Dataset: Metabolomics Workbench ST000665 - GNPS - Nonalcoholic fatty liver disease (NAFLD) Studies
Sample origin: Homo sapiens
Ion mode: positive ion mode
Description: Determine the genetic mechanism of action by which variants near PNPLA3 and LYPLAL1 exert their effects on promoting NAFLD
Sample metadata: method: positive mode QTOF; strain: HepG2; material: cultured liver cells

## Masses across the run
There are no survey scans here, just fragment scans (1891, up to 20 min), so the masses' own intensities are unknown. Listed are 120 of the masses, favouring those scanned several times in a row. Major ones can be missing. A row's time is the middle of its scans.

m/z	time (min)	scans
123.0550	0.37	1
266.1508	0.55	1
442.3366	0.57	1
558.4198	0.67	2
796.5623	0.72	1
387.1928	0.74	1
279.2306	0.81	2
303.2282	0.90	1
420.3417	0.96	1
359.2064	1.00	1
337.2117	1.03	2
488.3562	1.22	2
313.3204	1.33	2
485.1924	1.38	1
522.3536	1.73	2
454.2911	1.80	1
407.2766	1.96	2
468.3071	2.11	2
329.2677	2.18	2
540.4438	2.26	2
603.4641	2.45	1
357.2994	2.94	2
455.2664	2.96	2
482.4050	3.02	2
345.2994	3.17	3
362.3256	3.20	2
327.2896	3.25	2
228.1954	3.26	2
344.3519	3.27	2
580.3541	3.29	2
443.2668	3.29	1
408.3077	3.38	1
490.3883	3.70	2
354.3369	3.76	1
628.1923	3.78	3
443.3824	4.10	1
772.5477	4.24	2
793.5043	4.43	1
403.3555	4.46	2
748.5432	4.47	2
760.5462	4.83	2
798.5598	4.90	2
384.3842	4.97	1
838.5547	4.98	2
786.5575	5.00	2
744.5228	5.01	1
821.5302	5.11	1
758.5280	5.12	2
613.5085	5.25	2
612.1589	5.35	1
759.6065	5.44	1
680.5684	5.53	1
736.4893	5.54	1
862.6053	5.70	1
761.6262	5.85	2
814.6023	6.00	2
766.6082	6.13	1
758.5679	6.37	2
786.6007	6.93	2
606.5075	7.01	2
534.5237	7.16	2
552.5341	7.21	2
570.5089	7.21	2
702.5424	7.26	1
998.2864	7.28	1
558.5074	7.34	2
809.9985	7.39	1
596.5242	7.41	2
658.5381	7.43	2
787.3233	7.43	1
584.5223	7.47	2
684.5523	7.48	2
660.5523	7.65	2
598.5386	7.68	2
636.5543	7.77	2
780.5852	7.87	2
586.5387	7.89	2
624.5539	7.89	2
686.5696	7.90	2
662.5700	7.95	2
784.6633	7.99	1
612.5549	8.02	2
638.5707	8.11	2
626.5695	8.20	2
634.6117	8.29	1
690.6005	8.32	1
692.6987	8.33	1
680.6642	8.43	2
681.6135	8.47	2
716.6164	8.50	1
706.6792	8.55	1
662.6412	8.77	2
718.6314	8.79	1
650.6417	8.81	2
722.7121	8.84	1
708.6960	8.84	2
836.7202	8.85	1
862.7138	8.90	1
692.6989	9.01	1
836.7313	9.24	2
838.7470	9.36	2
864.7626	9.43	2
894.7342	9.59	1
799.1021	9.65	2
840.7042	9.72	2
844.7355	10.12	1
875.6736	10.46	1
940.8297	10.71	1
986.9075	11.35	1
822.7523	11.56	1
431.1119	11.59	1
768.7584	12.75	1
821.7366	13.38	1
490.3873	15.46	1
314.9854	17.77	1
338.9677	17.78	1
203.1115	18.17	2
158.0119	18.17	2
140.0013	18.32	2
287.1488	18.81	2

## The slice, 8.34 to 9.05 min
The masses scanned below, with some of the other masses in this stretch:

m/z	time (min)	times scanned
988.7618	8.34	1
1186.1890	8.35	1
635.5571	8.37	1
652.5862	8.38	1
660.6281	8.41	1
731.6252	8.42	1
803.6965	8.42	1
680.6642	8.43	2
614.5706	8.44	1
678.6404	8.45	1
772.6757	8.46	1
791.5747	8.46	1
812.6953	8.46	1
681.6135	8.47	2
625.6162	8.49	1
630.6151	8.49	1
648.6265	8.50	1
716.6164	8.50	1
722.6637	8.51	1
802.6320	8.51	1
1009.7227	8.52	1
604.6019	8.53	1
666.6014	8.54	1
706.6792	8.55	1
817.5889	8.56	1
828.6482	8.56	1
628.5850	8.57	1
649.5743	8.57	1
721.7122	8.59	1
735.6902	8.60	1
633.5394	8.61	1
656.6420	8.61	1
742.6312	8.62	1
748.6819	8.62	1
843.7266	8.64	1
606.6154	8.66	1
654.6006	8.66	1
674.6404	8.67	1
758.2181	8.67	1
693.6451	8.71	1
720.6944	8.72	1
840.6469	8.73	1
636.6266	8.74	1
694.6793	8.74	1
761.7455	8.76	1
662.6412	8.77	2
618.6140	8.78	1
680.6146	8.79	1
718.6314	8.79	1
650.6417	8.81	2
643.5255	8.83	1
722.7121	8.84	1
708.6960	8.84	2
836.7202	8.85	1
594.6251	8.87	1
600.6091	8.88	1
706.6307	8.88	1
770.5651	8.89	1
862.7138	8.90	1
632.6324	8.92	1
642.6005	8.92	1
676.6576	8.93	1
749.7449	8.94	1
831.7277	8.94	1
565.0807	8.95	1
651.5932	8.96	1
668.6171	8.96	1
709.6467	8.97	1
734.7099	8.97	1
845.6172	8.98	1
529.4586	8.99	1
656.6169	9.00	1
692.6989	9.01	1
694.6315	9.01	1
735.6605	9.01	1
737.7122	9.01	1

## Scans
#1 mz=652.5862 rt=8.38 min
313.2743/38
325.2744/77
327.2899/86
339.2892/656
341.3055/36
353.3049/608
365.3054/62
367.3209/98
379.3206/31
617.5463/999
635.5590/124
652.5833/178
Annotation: Level 3: DG 18:1_19:1 | C40H74O5 | [M+NH4]+.
Fragment ions: 325.2744 = C20H37O3+; 327.2899 = C20H39O3+; 339.2892 = C21H39O3+; 353.3049 = C22H41O3+; 365.3054 = C23H41O3+; 367.3209 = C23H43O3+; 635.5590 = C40H75O5+; 652.5833 = C40H78NO5+ precursor

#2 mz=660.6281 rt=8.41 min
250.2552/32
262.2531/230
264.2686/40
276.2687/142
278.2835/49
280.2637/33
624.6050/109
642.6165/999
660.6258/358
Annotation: Composition C43H82NO3+; not identified further. Class: Sphingolipids.
Fragment ions: 262.2531 = C18H32N+; 276.2687 = C19H34N+; 278.2835 = C19H36N+; 624.6050 = C43H78NO+; 642.6165 = C43H80NO2+; 660.6258 = C43H82NO3+ precursor

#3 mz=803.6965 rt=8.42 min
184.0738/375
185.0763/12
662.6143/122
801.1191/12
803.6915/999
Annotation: Lipid: SM 41:0;O2 (C46H95N2O6P, [M+H]+).
Fragment ions: 184.0738 = C5H15NO4P+; 803.6915 = C46H96N2O6P+ precursor

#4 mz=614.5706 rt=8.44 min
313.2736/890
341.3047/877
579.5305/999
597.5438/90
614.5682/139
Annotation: The fragments point to diacylglycerol: DG 16:0_18:0, C37H72O5, [M+NH4]+. Branching and the place of the chain on the backbone are not determined.
Fragment ions: 313.2736 = C19H37O3+; 341.3047 = C21H41O3+; 597.5438 = C37H73O5+; 614.5682 = C37H76NO5+ precursor

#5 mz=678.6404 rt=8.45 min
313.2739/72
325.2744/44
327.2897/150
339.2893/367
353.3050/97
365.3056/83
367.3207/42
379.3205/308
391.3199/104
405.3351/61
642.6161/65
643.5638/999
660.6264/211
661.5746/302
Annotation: Best ion formula, uncertain: C43H84NO4+.

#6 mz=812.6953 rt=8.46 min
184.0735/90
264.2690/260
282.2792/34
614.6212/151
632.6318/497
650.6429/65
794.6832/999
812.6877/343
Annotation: C48H94NO8+; most likely C48H93NO8 as [M+H]+. No structure assigned. Class: Sphingolipids.
Fragment ions: 264.2690 = C18H34N+; 614.6212 = C42H80NO+; 632.6318 = C42H82NO2+; 650.6429 = C42H84NO3+; 794.6832 = C48H92NO7+

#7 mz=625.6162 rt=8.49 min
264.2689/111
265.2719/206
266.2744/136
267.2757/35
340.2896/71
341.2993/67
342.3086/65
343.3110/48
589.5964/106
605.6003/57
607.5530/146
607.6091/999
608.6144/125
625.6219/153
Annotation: Mass differences fit H2O to 607.6091, 2 H2O to 589.5964. Formula: undetermined. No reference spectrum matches.

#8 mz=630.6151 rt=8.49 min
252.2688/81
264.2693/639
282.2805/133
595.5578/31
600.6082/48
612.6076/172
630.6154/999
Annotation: Composition C42H80NO2+; not identified further. Class: Sphingolipids.
Fragment ions: 252.2688 = C17H34N+; 264.2693 = C18H34N+; 282.2805 = C18H36NO+; 600.6082 = C41H78NO+; 612.6076 = C42H78NO+; 630.6154 = C42H80NO2+ precursor

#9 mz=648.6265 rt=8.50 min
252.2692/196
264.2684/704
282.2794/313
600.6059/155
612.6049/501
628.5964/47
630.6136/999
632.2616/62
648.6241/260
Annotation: Level 3: Cer 18:1;O2/24:1 | C42H81NO3 | [M+H]+.
Fragment ions: 252.2692 = C17H34N+; 264.2684 = C18H34N+; 282.2794 = C18H36NO+; 600.6059 = C41H78NO+; 612.6049 = C42H78NO+; 648.6241 = C42H82NO3+ precursor

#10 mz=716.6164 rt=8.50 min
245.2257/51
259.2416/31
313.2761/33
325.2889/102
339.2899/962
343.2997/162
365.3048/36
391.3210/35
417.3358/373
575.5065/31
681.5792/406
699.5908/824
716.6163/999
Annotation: The fragments point to diacylglycerol: DG 18:1_24:4, C45H78O5, [M+NH4]+. Chain lengths come from the fragments; sn-positions and double-bond positions are open.
Fragment ions: 245.2257 = C18H29+; 325.2889 = C24H37+; 339.2899 = C21H39O3+; 343.2997 = C24H39O+; 417.3358 = C27H45O3+; 681.5792 = C45H77O4+; 699.5908 = C45H79O5+; 716.6163 = C45H82NO5+ precursor

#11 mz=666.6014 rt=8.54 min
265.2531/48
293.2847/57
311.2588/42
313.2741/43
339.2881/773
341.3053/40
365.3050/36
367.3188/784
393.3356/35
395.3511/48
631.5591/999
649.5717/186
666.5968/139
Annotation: Composition C41H80NO5+; not identified further. Class: Glycerolipids.
Fragment ions: 265.2531 = C18H33O+; 293.2847 = C20H37O+; 311.2588 = C19H35O3+; 313.2741 = C19H37O3+; 339.2881 = C21H39O3+; 341.3053 = C21H41O3+; 367.3188 = C23H43O3+; 395.3511 = C25H47O3+; 666.5968 = C41H80NO5+ precursor

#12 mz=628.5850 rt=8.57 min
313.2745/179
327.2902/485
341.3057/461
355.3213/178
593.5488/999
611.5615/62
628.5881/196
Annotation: Fragments are those of a diacylglycerol. Mass fits DG 35:0, C38H74O5, as [M+NH4]+.
Fragment ions: 313.2745 = C19H37O3+; 327.2902 = C20H39O3+; 341.3057 = C21H41O3+; 355.3213 = C22H43O3+; 593.5488 = C38H73O4+; 611.5615 = C38H75O5+; 628.5881 = C38H78NO5+ precursor

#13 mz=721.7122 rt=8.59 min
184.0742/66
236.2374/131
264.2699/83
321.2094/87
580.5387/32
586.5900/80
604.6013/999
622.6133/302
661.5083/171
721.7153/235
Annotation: Candidate ion formulas, none certain: C46H93N2O3+ 0.09. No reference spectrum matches.

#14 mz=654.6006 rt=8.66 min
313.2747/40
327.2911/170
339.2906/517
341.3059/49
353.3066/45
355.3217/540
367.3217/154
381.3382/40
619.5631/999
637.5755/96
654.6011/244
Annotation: Fragments are those of a diacylglycerol. Mass fits DG 18:1_19:0, C40H76O5, as [M+NH4]+.
Fragment ions: 313.2747 = C19H37O3+; 327.2911 = C20H39O3+; 339.2906 = C21H39O3+; 341.3059 = C21H41O3+; 353.3066 = C22H41O3+; 355.3217 = C22H43O3+; 367.3217 = C23H43O3+; 381.3382 = C24H45O3+; 619.5631 = C40H75O4+; 637.5755 = C40H77O5+; 654.6011 = C40H80NO5+ precursor

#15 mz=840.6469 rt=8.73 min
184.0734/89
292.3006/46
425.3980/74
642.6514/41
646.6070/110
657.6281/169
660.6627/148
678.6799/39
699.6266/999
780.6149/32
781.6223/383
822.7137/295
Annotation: Best ion formula, uncertain: C48H91NO8P+.
Fragment ions: 184.0734 = C5H15NO4P+; 292.3006 = C20H38N+; 425.3980 = C27H53O3+; 642.6514 = C44H84NO+; 660.6627 = C44H86NO2+; 699.6266 = C46H83O4+

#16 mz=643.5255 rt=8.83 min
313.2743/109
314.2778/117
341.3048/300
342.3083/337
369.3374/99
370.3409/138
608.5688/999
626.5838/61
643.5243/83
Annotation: Best ion formula, uncertain: C39H72NaO5+. Another ion of the same compound would help confirm this. Some main peaks are unassigned, so the spectrum may be mixed.

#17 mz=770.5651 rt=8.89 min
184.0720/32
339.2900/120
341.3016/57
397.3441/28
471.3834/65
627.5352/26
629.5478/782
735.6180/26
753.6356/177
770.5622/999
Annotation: Lipid: PE 38:3 (C43H80NO8P, [M+H]+).
Fragment ions: 339.2900 = C21H39O3+; 471.3834 = C31H51O3+; 629.5478 = C41H73O4+; 770.5622 = C43H81NO8P+ precursor

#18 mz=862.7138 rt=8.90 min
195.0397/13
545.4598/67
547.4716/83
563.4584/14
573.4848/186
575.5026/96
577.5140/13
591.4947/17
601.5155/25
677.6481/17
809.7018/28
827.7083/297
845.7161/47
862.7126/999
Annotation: Best ion formula, uncertain: C50H97NNaO8+. Another ion of the same compound would help confirm this.

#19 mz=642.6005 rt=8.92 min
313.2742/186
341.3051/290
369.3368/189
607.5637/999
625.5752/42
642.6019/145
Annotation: diacylglycerol; DG 36:0; C39H76O5; [M+NH4]+. Only the total of carbons and double bonds is known.
Fragment ions: 313.2742 = C19H37O3+; 341.3051 = C21H41O3+; 369.3368 = C23H45O3+; 607.5637 = C39H75O4+; 625.5752 = C39H77O5+; 642.6019 = C39H80NO5+ precursor

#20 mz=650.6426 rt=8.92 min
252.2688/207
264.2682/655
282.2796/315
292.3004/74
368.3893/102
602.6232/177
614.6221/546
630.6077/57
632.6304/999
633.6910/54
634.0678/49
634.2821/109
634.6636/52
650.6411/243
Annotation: [M+H]+ of Cer 18:1;O2/24:0, C42H83NO3 (rule-based lipid annotation).
Fragment ions: 252.2688 = C17H34N+; 264.2682 = C18H34N+; 282.2796 = C18H36NO+; 292.3004 = C20H38N+; 368.3893 = C24H50NO+; 602.6232 = C41H80NO+; 614.6221 = C42H80NO+; 650.6411 = C42H84NO3+ precursor

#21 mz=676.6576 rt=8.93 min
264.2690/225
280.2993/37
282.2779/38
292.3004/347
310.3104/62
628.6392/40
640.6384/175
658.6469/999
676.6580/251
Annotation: Tentatively the lipid Cer 44:2;O2 (C44H85NO3, [M+H]+).
Fragment ions: 264.2690 = C18H34N+; 292.3004 = C20H38N+; 310.3104 = C20H40NO+; 640.6384 = C44H82NO+; 658.6469 = C44H84NO2+; 676.6580 = C44H86NO3+ precursor

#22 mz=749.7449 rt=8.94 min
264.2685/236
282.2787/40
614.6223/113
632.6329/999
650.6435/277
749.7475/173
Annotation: [M+NH4]+ of Cer 48:2;O2, C48H93NO3.
Fragment ions: 264.2685 = C18H34N+; 282.2787 = C18H36NO+; 632.6329 = C42H82NO2+; 650.6435 = C42H84NO3+; 749.7475 = C48H97N2O3+ precursor

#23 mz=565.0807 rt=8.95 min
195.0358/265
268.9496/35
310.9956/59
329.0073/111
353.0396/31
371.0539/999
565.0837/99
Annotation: Candidate ion formulas, none certain: C27H22N2O8PS+ 0.11. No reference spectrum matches.

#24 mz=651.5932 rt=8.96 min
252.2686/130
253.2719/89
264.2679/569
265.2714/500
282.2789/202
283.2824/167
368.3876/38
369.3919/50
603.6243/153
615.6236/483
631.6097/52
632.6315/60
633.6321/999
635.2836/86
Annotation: Best ion formula, uncertain: C41H79O5+. Another ion of the same compound would help confirm this. Some main peaks are unassigned, so the spectrum may be mixed.

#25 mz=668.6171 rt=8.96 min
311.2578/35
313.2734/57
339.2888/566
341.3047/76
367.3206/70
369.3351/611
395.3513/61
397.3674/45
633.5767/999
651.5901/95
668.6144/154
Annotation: diacylglycerol; DG 18:1_20:0; C41H78O5; [M+NH4]+.
Fragment ions: 313.2734 = C19H37O3+; 339.2888 = C21H39O3+; 341.3047 = C21H41O3+; 367.3206 = C23H43O3+; 369.3351 = C23H45O3+; 395.3513 = C25H47O3+; 397.3674 = C25H49O3+; 651.5901 = C41H79O5+; 668.6144 = C41H82NO5+ precursor

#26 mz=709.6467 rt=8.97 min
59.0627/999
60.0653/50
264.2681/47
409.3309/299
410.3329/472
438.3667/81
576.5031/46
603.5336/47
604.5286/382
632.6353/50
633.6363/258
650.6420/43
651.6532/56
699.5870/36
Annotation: Best ion formula, uncertain: C43H85N2O5+. Another ion of the same compound would help confirm this.

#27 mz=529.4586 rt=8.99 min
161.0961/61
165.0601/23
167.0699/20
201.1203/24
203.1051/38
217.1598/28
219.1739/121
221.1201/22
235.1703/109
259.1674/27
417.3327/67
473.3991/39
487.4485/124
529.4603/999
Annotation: Best ion formula, uncertain: C35H61O3+.
Fragment ions: 161.0961 = C11H13O+; 167.0699 = C9H11O3+; 217.1598 = C15H21O+; 219.1739 = C15H23O+; 235.1703 = C15H23O2+; 473.3991 = C31H53O3+; 487.4485 = C33H59O2+; 529.4603 = C35H61O3+ precursor
Possible structures for C35H60O3 [M+H]+ (probability): CCCCCCCCCCCCCCCCCCOC(=O)C=Cc1cc(C(C)(C)C)c(O)c(C(C)(C)C)c1, p=0.12; none of these, p=0.88

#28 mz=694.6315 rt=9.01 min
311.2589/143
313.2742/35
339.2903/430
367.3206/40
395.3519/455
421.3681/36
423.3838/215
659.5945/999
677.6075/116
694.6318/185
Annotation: diacylglycerol; DG 40:2; C43H80O5; [M+NH4]+.
Fragment ions: 311.2589 = C19H35O3+; 339.2903 = C21H39O3+; 395.3519 = C25H47O3+; 423.3838 = C27H51O3+; 659.5945 = C43H79O4+; 677.6075 = C43H81O5+; 694.6318 = C43H84NO5+ precursor

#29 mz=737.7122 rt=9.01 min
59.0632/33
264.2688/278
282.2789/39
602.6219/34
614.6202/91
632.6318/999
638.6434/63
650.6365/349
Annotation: Candidate ion formulas, none certain: C46H93N2O4+ 0.70. If right, neutral C46H92N2O4, [M+H]+. If C46H93N2O4+: peaks explained: 638.6434 C41H84NO3+, 632.6318 C42H82NO2+, 264.2688 C18H34N+. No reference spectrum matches.

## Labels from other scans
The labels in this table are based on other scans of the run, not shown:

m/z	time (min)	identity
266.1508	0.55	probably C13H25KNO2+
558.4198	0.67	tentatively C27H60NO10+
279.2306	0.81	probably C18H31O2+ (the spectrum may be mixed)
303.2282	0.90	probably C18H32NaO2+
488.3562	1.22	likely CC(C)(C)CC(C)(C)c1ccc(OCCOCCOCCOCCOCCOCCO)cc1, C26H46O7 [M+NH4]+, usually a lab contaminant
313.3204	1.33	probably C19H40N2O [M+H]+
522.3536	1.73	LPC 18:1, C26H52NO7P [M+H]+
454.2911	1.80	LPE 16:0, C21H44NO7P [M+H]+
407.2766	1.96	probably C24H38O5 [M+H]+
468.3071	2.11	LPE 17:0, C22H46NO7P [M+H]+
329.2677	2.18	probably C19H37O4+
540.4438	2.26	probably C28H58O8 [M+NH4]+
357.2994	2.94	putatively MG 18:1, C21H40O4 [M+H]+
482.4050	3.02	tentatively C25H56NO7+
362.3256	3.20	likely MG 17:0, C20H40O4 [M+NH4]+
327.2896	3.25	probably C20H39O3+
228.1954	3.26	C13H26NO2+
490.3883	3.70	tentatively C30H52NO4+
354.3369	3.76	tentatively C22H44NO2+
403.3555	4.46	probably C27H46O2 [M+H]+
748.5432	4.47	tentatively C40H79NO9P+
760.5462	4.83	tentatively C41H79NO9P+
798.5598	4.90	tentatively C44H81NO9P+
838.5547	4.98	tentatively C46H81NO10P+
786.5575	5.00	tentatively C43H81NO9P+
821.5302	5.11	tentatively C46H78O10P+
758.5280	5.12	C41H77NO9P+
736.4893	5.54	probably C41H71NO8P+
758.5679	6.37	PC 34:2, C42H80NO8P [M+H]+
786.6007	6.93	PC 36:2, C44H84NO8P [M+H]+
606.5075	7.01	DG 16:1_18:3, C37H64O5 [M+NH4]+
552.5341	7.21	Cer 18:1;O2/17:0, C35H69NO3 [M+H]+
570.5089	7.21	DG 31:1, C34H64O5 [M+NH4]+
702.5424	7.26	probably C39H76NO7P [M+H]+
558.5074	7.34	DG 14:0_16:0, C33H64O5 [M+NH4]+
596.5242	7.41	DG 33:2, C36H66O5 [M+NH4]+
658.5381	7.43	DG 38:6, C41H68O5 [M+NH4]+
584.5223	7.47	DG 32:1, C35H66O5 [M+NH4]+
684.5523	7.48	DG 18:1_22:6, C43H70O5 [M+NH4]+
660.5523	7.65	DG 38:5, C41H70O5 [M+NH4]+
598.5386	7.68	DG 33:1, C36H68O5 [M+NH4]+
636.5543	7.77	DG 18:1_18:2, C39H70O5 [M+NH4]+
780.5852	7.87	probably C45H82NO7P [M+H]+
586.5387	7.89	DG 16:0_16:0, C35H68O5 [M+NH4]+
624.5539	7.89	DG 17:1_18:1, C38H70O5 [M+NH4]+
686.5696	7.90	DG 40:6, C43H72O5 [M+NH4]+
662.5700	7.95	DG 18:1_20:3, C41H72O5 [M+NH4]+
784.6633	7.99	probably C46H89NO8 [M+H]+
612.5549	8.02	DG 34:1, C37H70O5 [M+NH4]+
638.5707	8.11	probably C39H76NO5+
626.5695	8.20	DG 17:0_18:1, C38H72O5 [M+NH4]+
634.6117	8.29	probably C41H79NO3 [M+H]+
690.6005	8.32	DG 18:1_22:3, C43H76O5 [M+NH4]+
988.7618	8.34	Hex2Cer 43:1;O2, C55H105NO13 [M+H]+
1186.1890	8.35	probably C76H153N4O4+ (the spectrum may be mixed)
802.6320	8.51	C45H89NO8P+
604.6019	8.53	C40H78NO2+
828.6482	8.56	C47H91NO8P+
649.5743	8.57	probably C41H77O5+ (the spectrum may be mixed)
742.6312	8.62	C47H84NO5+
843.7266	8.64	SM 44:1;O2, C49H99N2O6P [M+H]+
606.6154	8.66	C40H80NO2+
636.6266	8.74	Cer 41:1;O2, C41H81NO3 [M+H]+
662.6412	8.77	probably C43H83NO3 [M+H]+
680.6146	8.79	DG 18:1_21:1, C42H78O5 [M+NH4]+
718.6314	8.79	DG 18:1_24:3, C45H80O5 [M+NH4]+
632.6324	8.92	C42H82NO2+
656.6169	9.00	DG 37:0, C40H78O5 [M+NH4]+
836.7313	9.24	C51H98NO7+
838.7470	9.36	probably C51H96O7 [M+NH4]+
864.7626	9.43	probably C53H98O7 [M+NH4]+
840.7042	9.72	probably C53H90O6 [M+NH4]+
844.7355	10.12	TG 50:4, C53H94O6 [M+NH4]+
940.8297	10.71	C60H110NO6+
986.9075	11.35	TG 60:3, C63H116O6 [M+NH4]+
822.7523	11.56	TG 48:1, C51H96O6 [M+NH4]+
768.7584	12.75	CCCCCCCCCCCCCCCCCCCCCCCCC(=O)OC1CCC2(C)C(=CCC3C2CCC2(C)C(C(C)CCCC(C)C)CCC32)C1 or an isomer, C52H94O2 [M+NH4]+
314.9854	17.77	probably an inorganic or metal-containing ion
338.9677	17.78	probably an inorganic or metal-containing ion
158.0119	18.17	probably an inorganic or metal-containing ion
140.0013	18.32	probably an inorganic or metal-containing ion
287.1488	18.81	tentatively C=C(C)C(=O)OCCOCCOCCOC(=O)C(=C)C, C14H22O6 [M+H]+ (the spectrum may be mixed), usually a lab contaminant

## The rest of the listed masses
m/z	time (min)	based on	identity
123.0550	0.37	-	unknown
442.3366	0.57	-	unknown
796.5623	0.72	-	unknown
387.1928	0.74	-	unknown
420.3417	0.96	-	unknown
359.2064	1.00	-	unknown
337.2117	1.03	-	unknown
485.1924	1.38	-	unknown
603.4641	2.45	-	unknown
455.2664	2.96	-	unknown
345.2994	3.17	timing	probably [M+H]+ of the molecule that gives 362.3256 (likely MG 17:0)
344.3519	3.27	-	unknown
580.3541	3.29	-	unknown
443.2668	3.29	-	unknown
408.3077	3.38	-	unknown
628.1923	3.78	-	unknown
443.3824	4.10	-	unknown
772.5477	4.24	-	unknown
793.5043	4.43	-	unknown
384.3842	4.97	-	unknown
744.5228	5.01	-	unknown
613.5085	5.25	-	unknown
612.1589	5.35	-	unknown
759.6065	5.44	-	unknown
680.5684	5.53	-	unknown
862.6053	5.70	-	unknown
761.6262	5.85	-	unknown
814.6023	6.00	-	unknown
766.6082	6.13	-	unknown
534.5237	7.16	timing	probably [M+H-H2O]+ of the molecule that gives 552.5341 (Cer 18:1;O2/17:0)
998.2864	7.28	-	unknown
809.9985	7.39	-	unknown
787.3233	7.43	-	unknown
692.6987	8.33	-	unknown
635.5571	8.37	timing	probably [M+H]+ of the molecule that gives 652.5862 (DG 18:1_19:1)
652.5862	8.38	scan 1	DG 18:1_19:1, C40H74O5 [M+NH4]+
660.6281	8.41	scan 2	C43H82NO3+
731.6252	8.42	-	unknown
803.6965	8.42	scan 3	SM 41:0;O2, C46H95N2O6P [M+H]+
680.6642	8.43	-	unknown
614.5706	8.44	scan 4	DG 16:0_18:0, C37H72O5 [M+NH4]+
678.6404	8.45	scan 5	tentatively C43H84NO4+
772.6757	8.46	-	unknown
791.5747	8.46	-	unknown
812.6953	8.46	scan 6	probably C48H93NO8 [M+H]+
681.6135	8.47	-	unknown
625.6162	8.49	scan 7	unknown
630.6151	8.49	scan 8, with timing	probably [M+H-H2O]+ of the molecule that gives 648.6265 (Cer 18:1;O2/24:1)
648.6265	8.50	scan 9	Cer 18:1;O2/24:1, C42H81NO3 [M+H]+
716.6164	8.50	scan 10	DG 18:1_24:4, C45H78O5 [M+NH4]+
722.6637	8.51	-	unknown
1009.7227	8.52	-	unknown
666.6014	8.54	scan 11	C41H80NO5+
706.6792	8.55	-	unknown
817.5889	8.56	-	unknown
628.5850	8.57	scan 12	DG 35:0, C38H74O5 [M+NH4]+
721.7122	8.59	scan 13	unknown
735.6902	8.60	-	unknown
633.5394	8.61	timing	probably [M+Na]+ of the molecule that gives 628.5850 (DG 35:0)
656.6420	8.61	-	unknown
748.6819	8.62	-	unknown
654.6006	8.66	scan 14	DG 18:1_19:0, C40H76O5 [M+NH4]+
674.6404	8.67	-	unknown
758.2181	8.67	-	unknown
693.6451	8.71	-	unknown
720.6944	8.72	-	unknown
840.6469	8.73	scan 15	tentatively C48H91NO8P+
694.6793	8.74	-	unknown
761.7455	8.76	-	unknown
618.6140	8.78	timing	probably [M+H-H2O]+ of the molecule that gives 636.6266 (Cer 41:1;O2)
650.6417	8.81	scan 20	Cer 18:1;O2/24:0, C42H83NO3 [M+H]+
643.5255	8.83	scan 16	tentatively C39H72NaO5+ (the spectrum may be mixed)
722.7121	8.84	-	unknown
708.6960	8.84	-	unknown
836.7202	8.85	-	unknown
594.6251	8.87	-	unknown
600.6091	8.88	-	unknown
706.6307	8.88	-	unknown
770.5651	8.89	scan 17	PE 38:3, C43H80NO8P [M+H]+
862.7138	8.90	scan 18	tentatively C50H97NNaO8+
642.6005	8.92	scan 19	DG 36:0, C39H76O5 [M+NH4]+
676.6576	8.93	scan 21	tentatively Cer 44:2;O2, C44H85NO3 [M+H]+
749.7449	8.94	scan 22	Cer 48:2;O2, C48H93NO3 [M+NH4]+
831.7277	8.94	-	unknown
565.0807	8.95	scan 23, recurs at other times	unknown (perhaps background, or a peak's tail)
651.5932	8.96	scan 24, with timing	probably [M+H]+ of the molecule that gives 668.6171 (DG 18:1_20:0)
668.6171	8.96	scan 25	DG 18:1_20:0, C41H78O5 [M+NH4]+
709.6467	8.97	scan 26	tentatively C43H85N2O5+
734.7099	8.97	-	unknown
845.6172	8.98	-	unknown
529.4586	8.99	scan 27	tentatively C35H61O3+
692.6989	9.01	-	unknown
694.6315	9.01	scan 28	DG 40:2, C43H80O5 [M+NH4]+
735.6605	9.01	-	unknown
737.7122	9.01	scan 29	unknown
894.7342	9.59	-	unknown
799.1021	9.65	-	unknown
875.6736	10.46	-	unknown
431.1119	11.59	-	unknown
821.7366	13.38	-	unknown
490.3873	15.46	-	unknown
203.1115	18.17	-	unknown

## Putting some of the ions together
- At 3.20 min, 2 masses probably come from one molecule, likely MG 17:0 (C20H40O4): 362.3256 [M+NH4]+ and 345.2994 [M+H]+.
- At 7.21 min, 2 masses probably come from one molecule, Cer 18:1;O2/17:0 (C35H69NO3): 552.5341 [M+H]+ and 534.5237 [M+H-H2O]+.
- At 8.38 min, 2 masses probably come from one molecule, DG 18:1_19:1 (C40H74O5): 652.5862 [M+NH4]+ and 635.5571 [M+H]+.
- At 8.50 min, 2 masses probably come from one molecule, Cer 18:1;O2/24:1 (C42H81NO3): 648.6265 [M+H]+ and 630.6151 [M+H-H2O]+.
- At 8.57 min, 2 masses probably come from one molecule, DG 35:0 (C38H74O5): 628.5850 [M+NH4]+ and 633.5394 [M+Na]+.
- At 8.74 min, 2 masses probably come from one molecule, Cer 41:1;O2 (C41H81NO3): 636.6266 [M+H]+ and 618.6140 [M+H-H2O]+.
- At 8.96 min, 2 masses probably come from one molecule, DG 18:1_20:0 (C41H78O5): 668.6171 [M+NH4]+ and 651.5932 [M+H]+.